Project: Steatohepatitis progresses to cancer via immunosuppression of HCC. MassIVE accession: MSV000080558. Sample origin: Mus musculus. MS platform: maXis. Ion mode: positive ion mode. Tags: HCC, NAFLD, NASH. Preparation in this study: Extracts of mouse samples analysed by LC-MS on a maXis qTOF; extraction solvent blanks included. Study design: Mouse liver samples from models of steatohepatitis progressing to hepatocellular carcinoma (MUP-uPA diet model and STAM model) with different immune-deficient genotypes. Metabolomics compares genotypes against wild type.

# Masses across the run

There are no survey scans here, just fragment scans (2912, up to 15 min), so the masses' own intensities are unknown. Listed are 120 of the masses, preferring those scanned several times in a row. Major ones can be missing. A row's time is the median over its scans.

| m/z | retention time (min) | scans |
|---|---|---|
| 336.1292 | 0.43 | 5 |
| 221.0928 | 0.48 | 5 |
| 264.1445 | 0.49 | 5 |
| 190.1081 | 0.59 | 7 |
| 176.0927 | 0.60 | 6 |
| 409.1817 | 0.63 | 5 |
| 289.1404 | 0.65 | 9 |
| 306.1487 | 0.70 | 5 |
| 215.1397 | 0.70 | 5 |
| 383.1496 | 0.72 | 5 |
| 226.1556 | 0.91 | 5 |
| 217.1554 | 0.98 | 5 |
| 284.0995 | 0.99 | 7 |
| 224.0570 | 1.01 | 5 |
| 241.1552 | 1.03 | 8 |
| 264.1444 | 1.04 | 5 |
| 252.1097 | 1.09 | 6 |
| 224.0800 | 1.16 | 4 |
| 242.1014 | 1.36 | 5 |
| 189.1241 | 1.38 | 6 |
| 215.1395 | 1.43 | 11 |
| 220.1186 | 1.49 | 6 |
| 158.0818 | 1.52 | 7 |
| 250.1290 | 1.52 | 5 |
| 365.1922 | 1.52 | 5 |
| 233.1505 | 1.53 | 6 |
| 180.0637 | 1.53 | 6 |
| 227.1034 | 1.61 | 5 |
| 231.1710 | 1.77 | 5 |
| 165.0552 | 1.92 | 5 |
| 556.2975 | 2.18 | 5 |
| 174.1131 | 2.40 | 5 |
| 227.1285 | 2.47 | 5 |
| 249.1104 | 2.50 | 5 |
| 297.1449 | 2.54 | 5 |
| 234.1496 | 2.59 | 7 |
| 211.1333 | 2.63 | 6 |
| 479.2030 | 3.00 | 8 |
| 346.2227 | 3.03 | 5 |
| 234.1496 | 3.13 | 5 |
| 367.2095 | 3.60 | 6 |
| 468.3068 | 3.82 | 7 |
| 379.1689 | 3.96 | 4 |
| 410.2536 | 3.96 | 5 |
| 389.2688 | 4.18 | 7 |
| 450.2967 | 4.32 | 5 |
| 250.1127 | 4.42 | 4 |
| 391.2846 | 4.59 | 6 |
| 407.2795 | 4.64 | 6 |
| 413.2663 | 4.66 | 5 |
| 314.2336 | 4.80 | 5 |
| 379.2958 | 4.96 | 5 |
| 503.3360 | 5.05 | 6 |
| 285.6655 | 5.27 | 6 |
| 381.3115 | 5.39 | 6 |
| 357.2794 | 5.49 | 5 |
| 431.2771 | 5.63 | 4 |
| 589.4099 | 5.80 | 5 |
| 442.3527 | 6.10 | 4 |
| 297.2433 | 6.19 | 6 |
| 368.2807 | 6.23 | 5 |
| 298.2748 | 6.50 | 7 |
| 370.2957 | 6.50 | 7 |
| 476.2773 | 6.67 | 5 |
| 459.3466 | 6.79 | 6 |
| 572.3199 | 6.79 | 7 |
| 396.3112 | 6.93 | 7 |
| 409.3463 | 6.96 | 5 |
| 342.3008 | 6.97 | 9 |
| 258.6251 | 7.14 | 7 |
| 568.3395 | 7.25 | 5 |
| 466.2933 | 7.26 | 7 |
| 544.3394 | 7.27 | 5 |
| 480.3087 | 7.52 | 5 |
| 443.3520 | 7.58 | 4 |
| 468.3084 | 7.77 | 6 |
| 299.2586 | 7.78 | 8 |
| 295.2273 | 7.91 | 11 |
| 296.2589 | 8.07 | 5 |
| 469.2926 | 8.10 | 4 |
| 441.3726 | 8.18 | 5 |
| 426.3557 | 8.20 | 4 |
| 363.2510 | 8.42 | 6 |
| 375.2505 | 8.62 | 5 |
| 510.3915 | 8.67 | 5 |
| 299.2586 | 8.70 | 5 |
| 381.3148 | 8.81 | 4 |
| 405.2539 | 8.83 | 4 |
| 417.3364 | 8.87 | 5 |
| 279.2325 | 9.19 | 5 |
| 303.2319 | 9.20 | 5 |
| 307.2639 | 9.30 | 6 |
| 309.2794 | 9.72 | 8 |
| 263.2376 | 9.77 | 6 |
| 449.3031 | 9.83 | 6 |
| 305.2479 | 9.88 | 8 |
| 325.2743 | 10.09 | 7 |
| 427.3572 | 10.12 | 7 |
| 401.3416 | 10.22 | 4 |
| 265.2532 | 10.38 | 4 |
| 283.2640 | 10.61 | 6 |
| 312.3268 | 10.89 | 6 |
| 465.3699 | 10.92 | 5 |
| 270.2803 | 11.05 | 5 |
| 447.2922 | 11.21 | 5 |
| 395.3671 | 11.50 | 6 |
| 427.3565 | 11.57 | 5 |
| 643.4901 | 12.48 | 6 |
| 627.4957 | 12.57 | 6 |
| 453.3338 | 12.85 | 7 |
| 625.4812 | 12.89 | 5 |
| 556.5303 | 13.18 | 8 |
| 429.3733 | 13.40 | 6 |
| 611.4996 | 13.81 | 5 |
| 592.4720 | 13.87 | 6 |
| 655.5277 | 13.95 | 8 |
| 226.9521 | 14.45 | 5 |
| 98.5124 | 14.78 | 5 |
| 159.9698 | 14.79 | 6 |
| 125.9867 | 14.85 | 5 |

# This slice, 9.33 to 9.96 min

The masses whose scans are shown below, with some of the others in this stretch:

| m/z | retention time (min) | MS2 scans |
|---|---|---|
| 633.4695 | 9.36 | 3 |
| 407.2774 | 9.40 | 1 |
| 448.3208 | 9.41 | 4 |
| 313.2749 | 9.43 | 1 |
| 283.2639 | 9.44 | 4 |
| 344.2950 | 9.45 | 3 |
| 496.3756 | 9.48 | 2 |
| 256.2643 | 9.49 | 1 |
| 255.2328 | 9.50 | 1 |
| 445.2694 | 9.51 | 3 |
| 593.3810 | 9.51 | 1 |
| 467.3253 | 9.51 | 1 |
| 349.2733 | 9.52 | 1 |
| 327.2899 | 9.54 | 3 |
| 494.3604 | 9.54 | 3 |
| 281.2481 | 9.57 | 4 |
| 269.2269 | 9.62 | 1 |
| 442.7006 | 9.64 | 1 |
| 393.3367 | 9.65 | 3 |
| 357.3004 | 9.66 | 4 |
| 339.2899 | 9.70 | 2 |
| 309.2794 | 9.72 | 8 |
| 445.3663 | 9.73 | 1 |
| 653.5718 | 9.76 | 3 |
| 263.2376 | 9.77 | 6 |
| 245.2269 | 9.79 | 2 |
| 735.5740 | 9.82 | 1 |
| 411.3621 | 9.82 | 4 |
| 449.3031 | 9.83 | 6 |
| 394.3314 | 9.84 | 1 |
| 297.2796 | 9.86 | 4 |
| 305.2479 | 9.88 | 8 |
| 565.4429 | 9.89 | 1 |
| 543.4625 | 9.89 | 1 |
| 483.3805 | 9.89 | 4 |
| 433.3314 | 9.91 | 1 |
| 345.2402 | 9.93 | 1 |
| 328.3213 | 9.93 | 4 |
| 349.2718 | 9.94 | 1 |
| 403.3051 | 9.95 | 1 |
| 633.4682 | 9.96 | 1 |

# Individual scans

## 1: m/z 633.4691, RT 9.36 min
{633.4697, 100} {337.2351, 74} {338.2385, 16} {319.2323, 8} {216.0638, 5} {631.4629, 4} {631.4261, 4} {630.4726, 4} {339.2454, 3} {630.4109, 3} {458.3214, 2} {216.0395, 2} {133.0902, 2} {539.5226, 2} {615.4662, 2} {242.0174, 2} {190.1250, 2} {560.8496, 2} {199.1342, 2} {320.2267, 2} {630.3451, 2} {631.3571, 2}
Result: Tentative composition C36H66NaO7+. This scan alone may not settle the call.
Assigned peaks: 337.2351 = C18H34NaO4+ | 633.4697 = C36H66NaO7+ (precursor)

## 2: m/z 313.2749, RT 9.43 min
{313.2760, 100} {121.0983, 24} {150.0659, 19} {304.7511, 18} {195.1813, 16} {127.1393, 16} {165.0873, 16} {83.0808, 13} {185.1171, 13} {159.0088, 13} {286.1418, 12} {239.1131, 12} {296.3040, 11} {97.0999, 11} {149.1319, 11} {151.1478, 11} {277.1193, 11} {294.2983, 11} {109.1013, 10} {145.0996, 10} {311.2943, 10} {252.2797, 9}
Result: Tentative composition C19H37O3+. This scan alone may not settle the call.

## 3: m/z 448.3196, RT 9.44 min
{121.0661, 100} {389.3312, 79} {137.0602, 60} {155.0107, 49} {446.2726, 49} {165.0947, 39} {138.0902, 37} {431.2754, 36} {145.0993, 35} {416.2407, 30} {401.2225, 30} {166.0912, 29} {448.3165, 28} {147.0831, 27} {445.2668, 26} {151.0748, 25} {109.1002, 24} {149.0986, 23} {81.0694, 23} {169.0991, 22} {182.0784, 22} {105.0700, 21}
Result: Fragments with one fitting formula: 121.0661 C8H9O+, 105.0700 C8H9+. No formula scored well. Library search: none.

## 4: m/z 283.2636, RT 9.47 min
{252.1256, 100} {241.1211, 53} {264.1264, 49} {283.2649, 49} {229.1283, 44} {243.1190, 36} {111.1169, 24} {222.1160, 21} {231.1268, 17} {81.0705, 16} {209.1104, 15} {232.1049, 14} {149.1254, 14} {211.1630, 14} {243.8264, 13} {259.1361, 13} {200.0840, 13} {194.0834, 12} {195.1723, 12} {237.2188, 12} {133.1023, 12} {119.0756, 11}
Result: Tentative composition C18H35O2+. Much of the strong signal is not assigned to this ion.

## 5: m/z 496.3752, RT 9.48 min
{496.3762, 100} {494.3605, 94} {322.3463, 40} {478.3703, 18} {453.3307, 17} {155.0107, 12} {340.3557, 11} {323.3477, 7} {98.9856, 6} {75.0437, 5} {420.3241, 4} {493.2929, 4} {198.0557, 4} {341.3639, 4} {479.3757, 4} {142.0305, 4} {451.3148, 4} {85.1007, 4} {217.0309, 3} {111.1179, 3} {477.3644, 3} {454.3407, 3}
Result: The ion is C25H55NO6P+.

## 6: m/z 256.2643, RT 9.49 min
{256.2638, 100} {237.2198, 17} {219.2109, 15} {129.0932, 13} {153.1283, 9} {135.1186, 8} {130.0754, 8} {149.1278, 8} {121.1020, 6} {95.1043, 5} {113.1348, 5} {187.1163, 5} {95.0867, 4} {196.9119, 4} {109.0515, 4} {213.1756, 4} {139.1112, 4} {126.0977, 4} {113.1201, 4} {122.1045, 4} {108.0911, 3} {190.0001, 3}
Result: Tentative composition C16H34NO+. This scan alone may not settle the call.

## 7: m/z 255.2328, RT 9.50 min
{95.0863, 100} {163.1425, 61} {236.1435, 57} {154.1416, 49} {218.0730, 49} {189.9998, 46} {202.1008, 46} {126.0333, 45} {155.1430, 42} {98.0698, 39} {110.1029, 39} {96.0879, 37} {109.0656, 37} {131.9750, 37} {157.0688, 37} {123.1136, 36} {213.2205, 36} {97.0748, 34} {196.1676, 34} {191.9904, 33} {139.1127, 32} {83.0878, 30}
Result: Tentative composition C16H31O2+. Much of the strong signal is not assigned to this ion.

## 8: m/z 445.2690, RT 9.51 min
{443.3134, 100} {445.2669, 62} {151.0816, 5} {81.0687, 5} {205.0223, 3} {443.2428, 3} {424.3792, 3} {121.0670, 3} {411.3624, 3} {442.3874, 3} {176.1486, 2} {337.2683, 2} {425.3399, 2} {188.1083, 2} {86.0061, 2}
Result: Tentative composition C21H43NaO6P+. This ion alone may not settle the call. Much of the strong signal is not assigned to this ion.

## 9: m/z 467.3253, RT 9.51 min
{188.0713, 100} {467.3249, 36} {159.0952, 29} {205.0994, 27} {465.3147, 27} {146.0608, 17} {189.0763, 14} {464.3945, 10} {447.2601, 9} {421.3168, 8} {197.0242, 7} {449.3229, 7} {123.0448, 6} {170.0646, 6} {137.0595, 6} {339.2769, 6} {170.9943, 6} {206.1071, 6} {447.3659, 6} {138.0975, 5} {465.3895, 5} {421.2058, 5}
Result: Likely the lipid FA 18:2 amide of tryptophan (C29H42N2O3, [M+H]+).
Assigned peaks: 123.0448 = C7H7O2+ | 137.0595 = C8H9O2+ | 146.0608 = C9H8NO+ | 188.0713 = C11H10NO2+ | 467.3249 = C29H43N2O3+ (precursor)

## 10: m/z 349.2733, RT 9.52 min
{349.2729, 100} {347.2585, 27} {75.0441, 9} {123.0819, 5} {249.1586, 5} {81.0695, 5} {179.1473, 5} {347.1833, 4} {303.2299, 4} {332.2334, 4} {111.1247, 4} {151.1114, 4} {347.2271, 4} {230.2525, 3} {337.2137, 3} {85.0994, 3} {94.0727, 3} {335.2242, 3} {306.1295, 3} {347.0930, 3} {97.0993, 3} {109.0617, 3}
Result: The ion is C20H38NaO3+. This ion alone may not settle the call.

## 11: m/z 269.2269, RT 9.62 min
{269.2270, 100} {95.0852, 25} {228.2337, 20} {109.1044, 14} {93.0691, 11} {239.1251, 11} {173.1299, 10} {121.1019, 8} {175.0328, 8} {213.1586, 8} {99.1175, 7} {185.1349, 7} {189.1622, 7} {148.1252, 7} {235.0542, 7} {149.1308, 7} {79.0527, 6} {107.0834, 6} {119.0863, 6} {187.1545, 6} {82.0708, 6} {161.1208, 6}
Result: Tentative composition C20H29+.

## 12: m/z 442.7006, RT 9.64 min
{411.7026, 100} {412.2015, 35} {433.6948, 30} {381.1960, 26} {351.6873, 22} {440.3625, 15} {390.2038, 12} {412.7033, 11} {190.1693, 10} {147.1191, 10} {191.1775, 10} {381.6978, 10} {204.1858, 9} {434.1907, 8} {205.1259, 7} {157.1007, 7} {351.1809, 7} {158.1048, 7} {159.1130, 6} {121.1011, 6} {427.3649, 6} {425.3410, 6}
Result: Fragments with one fitting formula: 121.1011 C9H13+. No formula scored well. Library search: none.

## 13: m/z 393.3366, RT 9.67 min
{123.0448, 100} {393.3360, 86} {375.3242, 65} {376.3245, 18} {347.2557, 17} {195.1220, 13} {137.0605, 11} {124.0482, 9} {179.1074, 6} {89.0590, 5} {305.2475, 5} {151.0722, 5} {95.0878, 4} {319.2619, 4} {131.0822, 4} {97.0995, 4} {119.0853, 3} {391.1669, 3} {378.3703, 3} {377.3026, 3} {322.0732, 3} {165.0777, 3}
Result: Ion C25H45O3+, likely [M+H]+ of C25H44O3; structure open.
Assigned peaks: 123.0448 = C7H7O2+ | 137.0605 = C8H9O2+ | 179.1074 = C11H15O2+ | 305.2475 = C20H33O2+ (loss of C5H12O) | 319.2619 = C21H35O2+ (loss of C4H10O) | 375.3242 = C25H43O2+ (loss of H2O) | 393.3360 = C25H45O3+ (precursor)

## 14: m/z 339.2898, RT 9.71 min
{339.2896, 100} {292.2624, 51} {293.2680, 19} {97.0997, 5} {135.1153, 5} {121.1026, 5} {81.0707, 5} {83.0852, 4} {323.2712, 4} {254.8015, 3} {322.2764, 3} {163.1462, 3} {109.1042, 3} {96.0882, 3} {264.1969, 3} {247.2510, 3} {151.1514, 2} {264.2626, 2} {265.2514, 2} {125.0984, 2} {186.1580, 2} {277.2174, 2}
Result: Tentative composition C21H39O3+.

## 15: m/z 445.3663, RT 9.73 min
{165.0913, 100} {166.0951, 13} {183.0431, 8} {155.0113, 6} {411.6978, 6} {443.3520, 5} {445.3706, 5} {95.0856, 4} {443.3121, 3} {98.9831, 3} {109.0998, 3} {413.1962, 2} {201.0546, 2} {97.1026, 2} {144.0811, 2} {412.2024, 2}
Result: Tentative composition C29H49O3+. This scan alone may not settle the call.
Assigned peaks: 165.0913 = C10H13O2+ | 445.3706 = C29H49O3+ (precursor)

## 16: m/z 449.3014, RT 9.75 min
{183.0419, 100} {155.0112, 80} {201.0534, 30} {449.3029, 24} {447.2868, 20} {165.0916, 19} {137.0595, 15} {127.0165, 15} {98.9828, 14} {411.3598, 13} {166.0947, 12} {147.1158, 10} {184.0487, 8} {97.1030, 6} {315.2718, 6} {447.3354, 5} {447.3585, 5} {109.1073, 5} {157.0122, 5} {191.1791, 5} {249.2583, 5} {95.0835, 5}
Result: Tentative composition C23H46O6P+.
Assigned peaks: 127.0165 = C2H8O4P+ | 137.0595 = C8H9O2+ | 147.1158 = C11H15+ | 155.0112 = C3H8O5P+ | 165.0916 = C10H13O2+ | 183.0419 = C5H12O5P+ | 191.1791 = C14H23+ | 249.2583 = C18H33+ | 449.3029 = C23H46O6P+ (precursor)
Ranked candidates for C23H45O6P [M+H]+: CCCCCC=CCC=CCCCCCCCCOCC(O)COP(=O)(O)OCC (in silico), p=0.10 | CCCCCCCCC=CCCCCCCCC1OCC(COP(=O)(OC)OC)O1, p=0.05 | something else, p=0.85

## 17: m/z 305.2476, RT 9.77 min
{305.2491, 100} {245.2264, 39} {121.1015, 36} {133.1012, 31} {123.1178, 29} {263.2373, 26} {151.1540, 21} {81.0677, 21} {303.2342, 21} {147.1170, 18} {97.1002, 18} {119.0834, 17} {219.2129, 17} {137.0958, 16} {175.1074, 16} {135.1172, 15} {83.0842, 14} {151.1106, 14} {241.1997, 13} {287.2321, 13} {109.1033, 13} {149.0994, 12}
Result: The ion is C20H33O2+.

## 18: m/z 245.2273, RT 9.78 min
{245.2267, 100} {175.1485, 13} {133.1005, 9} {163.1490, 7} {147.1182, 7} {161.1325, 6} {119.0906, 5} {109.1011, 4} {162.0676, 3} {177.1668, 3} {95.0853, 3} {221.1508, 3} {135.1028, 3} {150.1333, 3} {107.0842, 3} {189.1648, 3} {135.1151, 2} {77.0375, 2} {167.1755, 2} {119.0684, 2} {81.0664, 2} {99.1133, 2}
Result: The ion is C18H29+.
Assigned peaks: 77.0375 = C6H5+ (loss of C12H24) | 95.0853 = C7H11+ (loss of C11H18) | 109.1011 = C8H13+ (loss of C10H16) | 133.1005 = C10H13+ (loss of C8H16) | 147.1182 = C11H15+ (loss of C7H14) | 161.1325 = C12H17+ (loss of C6H12) | 163.1490 = C12H19+ (loss of C6H10) | 175.1485 = C13H19+ (loss of C5H10) | 189.1648 = C14H21+ (loss of C4H8) | 245.2267 = C18H29+ (precursor)

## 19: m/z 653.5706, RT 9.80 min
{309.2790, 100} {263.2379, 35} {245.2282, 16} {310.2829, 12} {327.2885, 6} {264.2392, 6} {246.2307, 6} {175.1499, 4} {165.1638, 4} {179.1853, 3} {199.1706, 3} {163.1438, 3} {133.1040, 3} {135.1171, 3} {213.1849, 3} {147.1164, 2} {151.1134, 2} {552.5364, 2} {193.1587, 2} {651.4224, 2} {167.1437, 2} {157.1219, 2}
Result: The ion is C40H77O6+.
Assigned peaks: 165.1638 = C12H21+ | 245.2282 = C18H29+ | 263.2379 = C18H31O+ | 309.2790 = C20H37O2+ | 327.2885 = C20H39O3+

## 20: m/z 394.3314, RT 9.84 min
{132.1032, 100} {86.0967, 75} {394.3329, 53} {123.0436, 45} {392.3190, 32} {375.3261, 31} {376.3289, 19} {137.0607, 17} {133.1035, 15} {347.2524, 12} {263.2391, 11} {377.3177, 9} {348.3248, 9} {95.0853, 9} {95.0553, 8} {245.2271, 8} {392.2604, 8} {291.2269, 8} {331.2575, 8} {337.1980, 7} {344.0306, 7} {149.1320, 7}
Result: Tentatively the lipid FA 18:2 amide of leucine (C24H43NO3, [M+H]+).
Assigned peaks: 86.0967 = C5H12N+ | 95.0853 = C7H11+ | 123.0436 = C7H7O2+ | 132.1032 = C6H14NO2+ | 137.0607 = C8H9O2+ | 149.1320 = C11H17+ | 245.2271 = C18H29+ (loss of C6H15NO3) | 263.2391 = C18H31O+ (loss of C6H13NO2) | 348.3248 = C23H42NO+ (loss of CH2O2) | 394.3329 = C24H44NO3+ (precursor)

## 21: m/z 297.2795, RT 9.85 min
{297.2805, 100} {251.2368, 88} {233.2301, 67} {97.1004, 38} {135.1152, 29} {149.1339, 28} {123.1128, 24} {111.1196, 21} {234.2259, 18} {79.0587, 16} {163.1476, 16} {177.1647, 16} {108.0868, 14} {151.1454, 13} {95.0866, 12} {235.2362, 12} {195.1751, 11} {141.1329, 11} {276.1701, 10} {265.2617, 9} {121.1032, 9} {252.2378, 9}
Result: The ion is C19H37O2+. This scan alone may not settle the call.

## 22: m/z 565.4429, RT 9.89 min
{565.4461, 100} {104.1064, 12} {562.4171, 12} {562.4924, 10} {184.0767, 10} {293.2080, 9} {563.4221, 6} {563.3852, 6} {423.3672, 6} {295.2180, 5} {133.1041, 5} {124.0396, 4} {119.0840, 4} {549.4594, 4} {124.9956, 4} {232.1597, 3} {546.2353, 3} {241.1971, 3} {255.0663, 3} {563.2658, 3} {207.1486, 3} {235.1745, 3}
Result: Tentative composition C30H63NO6P+. The selected precursor is its M+1 isotope peak.

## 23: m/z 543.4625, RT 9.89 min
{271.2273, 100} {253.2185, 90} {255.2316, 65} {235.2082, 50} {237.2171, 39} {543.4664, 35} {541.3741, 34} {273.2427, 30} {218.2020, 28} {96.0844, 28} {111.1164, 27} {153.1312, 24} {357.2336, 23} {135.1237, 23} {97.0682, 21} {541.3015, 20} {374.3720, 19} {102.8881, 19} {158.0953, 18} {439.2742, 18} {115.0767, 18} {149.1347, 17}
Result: Tentative composition C32H63O6+. Much of the strong signal is not assigned to this ion.

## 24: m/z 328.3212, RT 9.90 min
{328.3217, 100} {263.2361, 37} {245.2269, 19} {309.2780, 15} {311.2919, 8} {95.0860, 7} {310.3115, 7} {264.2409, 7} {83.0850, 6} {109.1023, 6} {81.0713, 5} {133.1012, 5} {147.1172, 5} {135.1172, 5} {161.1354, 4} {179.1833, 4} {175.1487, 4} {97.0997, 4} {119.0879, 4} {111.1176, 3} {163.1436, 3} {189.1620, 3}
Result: Ion C20H42NO2+, likely [M+H]+ of C20H41NO2; structure open.

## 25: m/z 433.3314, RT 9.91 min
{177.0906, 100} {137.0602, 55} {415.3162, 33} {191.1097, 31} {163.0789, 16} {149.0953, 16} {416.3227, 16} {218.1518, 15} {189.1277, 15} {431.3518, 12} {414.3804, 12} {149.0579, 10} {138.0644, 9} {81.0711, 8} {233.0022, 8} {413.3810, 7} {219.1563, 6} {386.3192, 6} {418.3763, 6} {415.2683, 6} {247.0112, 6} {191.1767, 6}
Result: Ion C27H45O4+, likely [M+H]+ of C27H44O4; structure open. Likely class: Prenol lipids.
Assigned peaks: 81.0711 = C6H9+ | 137.0602 = C8H9O2+ | 149.0953 = C10H13O+ | 177.0906 = C11H13O2+ | 189.1277 = C13H17O+
Ranked candidates for C27H44O4 [M+H]+: Cc1cc(O)cc2c1OC(C)(CCCC(C)CCCC(C)CCCC(C)C(=O)O)CC2, p=0.38 | something else, p=0.62

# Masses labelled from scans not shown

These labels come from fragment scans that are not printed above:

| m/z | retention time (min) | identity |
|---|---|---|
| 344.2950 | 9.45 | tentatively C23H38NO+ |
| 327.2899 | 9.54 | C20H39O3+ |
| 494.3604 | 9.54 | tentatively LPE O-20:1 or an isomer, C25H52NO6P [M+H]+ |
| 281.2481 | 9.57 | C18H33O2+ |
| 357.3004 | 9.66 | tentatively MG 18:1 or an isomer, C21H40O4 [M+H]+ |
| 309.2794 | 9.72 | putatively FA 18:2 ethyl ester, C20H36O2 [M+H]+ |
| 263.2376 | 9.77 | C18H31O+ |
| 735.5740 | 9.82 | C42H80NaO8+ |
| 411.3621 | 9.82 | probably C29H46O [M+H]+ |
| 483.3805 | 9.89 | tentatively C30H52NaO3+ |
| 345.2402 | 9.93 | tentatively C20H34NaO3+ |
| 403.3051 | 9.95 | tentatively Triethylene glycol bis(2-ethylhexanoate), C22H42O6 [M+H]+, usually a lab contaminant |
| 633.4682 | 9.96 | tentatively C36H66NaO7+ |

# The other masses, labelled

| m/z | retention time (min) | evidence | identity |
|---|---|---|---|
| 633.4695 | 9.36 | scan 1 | tentatively C36H66NaO7+ |
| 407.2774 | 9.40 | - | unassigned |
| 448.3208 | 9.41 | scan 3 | unassigned |
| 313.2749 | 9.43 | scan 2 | tentatively C19H37O3+ |
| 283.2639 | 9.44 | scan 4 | tentatively C18H35O2+ (the spectrum may be mixed) |
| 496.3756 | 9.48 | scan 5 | probably C25H55NO6P+ |
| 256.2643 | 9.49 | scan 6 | tentatively C16H34NO+ |
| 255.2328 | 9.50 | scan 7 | tentatively C16H31O2+ (the spectrum may be mixed) |
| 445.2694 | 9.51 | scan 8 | tentatively C21H43NaO6P+ (the spectrum may be mixed) |
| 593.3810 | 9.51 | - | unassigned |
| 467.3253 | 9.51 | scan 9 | likely FA 18:2 amide of tryptophan, C29H42N2O3 [M+H]+ |
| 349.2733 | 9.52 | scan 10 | probably C20H38NaO3+ |
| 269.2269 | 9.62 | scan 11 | tentatively C20H29+ |
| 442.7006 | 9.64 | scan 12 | unassigned |
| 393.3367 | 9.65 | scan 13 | probably C25H44O3 [M+H]+ |
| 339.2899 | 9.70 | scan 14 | tentatively C21H39O3+ |
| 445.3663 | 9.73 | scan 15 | tentatively C29H49O3+ |
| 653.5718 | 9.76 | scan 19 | C40H77O6+ |
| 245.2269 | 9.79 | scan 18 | C18H29+ |
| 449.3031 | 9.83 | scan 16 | tentatively C23H46O6P+ |
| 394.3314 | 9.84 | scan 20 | tentatively FA 18:2 amide of leucine, C24H43NO3 [M+H]+ |
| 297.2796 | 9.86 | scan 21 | probably C19H37O2+ |
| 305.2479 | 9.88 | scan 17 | probably C20H33O2+ |
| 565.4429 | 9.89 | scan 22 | perhaps an isotope peak of C30H63NO6P+ |
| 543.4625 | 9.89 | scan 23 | tentatively C32H63O6+ (the spectrum may be mixed) |
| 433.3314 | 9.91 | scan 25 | probably C27H44O4 [M+H]+ |
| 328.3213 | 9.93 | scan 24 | probably C20H41NO2 [M+H]+ |
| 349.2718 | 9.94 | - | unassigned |